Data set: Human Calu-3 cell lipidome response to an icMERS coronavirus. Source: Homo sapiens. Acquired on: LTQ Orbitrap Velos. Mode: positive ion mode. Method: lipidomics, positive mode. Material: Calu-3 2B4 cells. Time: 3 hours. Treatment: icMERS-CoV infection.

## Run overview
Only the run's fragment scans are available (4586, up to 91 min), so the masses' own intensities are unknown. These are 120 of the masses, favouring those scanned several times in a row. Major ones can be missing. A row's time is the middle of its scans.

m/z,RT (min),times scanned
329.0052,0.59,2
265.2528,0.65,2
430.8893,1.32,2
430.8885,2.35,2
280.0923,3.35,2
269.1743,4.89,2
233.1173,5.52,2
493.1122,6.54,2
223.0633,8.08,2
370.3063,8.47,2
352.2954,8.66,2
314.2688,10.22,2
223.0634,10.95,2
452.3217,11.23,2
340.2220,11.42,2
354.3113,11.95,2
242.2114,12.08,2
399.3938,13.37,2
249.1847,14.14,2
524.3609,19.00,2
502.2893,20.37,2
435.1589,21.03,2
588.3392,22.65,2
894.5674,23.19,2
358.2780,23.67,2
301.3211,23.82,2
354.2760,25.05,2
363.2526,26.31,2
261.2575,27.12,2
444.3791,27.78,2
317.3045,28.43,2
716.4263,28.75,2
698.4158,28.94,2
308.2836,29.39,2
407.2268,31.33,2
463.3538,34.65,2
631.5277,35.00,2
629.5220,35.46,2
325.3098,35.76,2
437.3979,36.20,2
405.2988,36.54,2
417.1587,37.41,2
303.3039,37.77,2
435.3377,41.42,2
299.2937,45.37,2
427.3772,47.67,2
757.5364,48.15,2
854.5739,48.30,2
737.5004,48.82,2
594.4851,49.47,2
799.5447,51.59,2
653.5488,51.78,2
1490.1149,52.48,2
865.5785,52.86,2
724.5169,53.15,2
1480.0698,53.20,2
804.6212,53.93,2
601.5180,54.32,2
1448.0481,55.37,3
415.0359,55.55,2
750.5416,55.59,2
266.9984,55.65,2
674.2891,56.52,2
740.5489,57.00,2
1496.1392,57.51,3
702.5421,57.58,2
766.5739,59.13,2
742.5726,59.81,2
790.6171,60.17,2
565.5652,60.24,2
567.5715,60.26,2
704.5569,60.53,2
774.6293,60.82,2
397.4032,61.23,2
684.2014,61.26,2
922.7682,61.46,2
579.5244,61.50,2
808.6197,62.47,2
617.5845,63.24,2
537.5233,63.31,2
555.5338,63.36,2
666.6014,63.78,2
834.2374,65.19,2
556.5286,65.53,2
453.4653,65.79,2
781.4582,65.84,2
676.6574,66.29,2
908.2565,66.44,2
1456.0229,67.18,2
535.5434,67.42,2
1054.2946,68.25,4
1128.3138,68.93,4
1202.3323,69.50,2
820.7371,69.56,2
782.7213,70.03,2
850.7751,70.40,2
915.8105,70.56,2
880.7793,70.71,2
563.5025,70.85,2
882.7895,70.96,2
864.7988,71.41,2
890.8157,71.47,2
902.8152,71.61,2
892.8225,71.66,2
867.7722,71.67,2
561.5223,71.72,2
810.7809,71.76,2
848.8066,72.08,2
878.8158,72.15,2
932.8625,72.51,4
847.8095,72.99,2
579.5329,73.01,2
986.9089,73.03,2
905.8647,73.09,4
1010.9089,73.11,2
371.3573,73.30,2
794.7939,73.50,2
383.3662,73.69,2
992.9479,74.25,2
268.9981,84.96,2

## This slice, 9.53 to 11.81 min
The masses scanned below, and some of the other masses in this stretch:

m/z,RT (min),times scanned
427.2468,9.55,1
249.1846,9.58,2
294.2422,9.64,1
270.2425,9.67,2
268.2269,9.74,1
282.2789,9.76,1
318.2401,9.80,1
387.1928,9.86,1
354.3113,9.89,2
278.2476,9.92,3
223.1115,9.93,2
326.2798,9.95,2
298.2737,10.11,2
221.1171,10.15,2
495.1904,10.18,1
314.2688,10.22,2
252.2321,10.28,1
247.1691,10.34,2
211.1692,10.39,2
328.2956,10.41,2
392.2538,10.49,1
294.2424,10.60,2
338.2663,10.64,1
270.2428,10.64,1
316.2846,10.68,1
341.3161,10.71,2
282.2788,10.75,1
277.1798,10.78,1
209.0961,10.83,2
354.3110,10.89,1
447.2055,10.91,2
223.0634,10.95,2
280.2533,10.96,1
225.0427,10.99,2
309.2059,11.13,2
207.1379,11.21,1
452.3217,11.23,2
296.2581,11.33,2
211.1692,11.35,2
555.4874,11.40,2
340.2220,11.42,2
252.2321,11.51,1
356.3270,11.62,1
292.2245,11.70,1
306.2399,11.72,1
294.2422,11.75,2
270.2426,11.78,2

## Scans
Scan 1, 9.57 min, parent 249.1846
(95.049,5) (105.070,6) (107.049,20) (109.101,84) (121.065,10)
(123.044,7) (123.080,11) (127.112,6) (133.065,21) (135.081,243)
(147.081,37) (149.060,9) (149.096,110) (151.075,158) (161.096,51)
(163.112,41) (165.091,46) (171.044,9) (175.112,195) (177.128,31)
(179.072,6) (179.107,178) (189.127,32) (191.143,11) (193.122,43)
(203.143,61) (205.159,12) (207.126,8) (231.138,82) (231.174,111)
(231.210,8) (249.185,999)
The ion is C16H25O2+.

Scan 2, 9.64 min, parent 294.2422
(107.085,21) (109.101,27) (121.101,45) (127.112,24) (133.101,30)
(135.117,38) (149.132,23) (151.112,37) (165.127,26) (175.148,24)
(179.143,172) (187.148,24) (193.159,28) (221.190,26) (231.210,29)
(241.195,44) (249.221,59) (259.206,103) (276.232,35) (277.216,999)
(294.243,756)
The ion is C18H32NO2+.

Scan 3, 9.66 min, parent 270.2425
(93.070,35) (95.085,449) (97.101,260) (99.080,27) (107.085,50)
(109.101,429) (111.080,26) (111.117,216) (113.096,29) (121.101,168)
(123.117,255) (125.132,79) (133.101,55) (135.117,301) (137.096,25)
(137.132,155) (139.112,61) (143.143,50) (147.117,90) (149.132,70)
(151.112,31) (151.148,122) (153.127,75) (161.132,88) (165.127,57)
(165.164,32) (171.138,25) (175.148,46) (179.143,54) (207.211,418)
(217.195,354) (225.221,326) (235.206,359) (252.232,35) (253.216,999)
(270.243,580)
The ion is C16H32NO2+.

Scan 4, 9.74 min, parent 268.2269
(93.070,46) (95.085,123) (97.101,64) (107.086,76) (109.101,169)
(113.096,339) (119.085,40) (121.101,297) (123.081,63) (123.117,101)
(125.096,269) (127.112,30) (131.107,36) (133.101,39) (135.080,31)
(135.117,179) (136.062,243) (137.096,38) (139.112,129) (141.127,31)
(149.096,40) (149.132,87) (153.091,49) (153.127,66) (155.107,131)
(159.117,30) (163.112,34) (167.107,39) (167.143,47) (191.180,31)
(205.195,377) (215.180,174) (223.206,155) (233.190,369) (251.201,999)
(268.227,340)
The ion is C16H30NO2+.

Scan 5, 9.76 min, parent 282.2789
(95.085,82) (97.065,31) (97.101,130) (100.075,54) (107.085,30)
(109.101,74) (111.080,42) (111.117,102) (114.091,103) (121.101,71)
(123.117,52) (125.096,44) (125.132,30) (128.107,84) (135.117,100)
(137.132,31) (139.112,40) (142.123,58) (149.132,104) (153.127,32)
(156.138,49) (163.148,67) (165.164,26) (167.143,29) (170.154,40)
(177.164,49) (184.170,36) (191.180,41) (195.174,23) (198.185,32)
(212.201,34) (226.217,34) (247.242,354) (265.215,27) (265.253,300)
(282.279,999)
Assigned product ions: 265.253 C18H33O+, 247.242 C18H31+, 149.132 C11H17+, 97.101 C7H13+. Lipid FA 18:1 amide (C18H35NO, [M+H]+), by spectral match.

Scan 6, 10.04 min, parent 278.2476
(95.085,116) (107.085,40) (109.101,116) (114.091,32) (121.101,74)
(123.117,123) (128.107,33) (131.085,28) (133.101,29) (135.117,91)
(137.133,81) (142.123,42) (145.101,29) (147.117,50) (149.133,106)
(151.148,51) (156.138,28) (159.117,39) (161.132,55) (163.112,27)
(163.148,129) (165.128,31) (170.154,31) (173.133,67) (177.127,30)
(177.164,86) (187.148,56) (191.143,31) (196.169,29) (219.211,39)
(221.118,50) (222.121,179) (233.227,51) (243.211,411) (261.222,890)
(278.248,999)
Peaks explained: 261.222 C18H29O+, 243.211 C18H27+. The ion is C18H32NO+.

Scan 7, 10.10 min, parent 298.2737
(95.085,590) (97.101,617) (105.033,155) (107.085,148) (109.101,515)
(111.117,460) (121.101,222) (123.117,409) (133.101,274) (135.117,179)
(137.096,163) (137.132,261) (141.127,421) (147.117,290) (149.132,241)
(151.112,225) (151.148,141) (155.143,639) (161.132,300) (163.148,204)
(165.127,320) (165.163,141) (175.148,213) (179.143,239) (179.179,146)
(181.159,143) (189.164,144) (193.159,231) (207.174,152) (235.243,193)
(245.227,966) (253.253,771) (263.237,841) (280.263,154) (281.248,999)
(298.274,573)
Assigned ions: 281.248 C18H33O2+, 263.237 C18H31O+, 245.227 C18H29+. The ion is C18H36NO2+.
Structure candidates for C18H35NO2 [M+H]+, most likely first:
  42% 10-oxooctadecanamide, CCCCCCCCC(=O)CCCCCCCCC(N)=O
  8% 8-(3-octyloxiran-2-yl)octanamide, CCCCCCCCC1OC1CCCCCCCC(N)=O
  50% other

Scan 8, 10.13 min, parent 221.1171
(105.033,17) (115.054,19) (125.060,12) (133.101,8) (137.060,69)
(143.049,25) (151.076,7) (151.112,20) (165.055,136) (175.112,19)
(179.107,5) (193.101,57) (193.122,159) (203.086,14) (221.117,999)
The ion is C13H17O3+.

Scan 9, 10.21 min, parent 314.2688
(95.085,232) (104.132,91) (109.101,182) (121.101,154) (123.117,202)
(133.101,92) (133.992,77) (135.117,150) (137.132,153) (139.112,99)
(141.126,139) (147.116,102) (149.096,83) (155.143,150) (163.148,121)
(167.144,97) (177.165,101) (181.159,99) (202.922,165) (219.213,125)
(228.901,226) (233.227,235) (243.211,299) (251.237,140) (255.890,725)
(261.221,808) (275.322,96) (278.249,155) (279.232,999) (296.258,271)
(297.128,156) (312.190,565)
The ion is C18H36NO3+.

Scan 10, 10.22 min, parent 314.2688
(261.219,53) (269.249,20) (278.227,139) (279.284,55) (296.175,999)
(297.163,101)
Best ion formula, uncertain: C18H36NO3+. Some main peaks are unassigned, so the spectrum may be mixed.

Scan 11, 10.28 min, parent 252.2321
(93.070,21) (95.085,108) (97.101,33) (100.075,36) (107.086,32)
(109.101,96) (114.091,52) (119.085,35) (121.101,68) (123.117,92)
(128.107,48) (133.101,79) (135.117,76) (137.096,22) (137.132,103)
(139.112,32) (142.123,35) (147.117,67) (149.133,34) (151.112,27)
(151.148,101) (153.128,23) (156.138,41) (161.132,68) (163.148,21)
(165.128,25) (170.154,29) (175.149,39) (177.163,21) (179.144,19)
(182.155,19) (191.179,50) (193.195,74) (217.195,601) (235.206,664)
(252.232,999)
Peaks explained: 235.206 C16H27O+, 217.195 C16H25+, 95.085 C7H11+. The ion is C16H30NO+.

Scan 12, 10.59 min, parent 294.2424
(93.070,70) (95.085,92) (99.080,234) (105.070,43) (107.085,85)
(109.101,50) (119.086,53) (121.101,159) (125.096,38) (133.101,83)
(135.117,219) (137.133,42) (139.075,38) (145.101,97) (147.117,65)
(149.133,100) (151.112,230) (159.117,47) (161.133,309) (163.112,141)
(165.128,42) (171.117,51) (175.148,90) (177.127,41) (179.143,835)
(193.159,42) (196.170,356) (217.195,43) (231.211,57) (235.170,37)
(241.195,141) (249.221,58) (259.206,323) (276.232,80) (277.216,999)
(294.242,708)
Assigned product ions: 277.216 C18H29O2+, 259.206 C18H27O+, 196.170 C12H22NO+, 179.143 C12H19O+, 161.133 C12H17+, 99.080 C6H11O+. The ion is C18H32NO2+.

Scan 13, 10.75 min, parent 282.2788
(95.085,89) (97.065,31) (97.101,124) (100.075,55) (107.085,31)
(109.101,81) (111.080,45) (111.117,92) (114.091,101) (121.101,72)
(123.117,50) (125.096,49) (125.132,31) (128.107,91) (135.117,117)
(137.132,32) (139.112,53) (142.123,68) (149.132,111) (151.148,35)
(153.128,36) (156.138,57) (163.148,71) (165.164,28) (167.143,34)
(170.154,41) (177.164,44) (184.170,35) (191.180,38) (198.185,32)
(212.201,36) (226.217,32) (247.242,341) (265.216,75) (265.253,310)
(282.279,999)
FA 18:1 amide, C18H35NO, [M+H]+ (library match).

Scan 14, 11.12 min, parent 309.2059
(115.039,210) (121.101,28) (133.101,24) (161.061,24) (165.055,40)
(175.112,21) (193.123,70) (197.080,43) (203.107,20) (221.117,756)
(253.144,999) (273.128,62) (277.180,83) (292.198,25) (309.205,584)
Assigned product ions: 277.180 C17H25O3+, 253.144 C14H21O4+, 221.117 C13H17O3+, 197.080 C10H13O4+, 193.123 C12H17O2+, 115.039 C5H7O3+. The ion is C18H29O4+.

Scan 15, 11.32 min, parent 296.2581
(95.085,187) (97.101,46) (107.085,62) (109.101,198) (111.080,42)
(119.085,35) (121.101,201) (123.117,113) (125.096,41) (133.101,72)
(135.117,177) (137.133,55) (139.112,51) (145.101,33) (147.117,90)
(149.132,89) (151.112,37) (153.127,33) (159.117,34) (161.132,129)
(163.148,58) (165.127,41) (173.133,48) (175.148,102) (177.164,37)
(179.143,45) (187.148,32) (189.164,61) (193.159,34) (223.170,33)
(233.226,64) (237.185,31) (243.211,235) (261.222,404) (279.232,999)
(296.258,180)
The ion is C18H34NO2+.

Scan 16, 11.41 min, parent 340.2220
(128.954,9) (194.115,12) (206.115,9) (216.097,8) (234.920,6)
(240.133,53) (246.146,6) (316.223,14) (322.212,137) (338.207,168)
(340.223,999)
C17H30N3O4+ fits the precursor's mass; [M+H]+ of C17H29N3O4. Structure not assigned.

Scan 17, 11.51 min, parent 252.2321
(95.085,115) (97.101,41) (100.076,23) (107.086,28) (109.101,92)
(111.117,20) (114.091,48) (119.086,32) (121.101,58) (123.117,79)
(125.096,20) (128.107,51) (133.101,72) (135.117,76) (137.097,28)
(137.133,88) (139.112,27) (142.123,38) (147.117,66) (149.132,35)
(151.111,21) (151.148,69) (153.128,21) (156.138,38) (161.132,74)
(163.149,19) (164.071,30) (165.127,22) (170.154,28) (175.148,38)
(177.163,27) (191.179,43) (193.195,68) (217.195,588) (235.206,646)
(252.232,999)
The ion is C16H30NO+.

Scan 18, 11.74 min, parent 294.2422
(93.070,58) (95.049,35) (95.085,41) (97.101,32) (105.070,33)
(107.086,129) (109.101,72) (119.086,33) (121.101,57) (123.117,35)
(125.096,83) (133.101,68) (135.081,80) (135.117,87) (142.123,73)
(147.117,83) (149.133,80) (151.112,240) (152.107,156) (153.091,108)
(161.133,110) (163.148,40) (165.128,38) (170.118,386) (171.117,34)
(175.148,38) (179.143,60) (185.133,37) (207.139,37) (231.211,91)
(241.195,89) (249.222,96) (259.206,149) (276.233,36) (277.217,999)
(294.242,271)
The ion is C18H32NO2+.

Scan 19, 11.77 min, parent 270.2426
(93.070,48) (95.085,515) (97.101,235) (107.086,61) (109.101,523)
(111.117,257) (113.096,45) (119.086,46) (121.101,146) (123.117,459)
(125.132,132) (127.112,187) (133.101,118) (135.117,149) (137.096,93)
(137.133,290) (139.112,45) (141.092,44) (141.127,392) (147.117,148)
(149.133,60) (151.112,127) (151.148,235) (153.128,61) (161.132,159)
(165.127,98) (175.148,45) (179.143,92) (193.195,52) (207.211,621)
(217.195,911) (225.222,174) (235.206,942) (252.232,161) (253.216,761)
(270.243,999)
The ion is C16H32NO2+.

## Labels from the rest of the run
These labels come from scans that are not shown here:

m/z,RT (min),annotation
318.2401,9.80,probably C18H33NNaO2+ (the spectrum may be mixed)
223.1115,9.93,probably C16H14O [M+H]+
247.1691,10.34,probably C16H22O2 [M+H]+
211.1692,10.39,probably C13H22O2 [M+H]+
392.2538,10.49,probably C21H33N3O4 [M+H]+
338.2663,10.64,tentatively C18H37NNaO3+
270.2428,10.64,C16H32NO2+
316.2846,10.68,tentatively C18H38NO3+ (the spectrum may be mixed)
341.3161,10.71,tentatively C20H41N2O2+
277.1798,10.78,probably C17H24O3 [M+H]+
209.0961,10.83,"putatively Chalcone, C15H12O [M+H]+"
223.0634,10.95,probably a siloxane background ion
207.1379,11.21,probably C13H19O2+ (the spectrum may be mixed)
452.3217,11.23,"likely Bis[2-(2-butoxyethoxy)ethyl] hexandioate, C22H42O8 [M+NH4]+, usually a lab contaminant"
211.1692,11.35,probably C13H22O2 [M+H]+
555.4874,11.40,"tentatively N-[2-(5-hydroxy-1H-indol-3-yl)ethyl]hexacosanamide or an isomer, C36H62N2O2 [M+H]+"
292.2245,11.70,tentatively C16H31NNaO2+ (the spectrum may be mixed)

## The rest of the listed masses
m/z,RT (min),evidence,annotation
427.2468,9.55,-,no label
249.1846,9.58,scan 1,C16H25O2+
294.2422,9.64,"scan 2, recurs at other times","C18H32NO2+ (perhaps background, or a peak's tail)"
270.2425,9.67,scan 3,C16H32NO2+
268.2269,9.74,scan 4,C16H30NO2+
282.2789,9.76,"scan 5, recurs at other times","putatively FA 18:1 amide, C18H35NO [M+H]+, usually a lab contaminant (perhaps background, or a peak's tail)"
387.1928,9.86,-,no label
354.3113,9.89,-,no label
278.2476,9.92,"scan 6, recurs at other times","C18H32NO+ (perhaps background, or a peak's tail)"
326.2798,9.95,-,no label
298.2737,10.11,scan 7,C18H36NO2+
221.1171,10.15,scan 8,C13H17O3+
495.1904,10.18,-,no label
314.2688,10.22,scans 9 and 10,C18H36NO3+
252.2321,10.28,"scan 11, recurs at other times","C16H30NO+ (perhaps background, or a peak's tail)"
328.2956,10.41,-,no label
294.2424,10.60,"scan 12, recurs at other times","C18H32NO2+ (perhaps background, or a peak's tail)"
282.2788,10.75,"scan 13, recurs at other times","putatively FA 18:1 amide, C18H35NO [M+H]+, usually a lab contaminant (perhaps background, or a peak's tail)"
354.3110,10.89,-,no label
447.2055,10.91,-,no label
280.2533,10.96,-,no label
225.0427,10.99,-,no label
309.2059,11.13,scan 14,C18H29O4+
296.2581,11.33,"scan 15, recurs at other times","C18H34NO2+ (perhaps background, or a peak's tail)"
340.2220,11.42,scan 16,probably C17H29N3O4 [M+H]+
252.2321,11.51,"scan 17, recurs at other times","C16H30NO+ (perhaps background, or a peak's tail)"
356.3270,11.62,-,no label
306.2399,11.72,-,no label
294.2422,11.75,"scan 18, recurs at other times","C18H32NO2+ (perhaps background, or a peak's tail)"
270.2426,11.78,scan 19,C16H32NO2+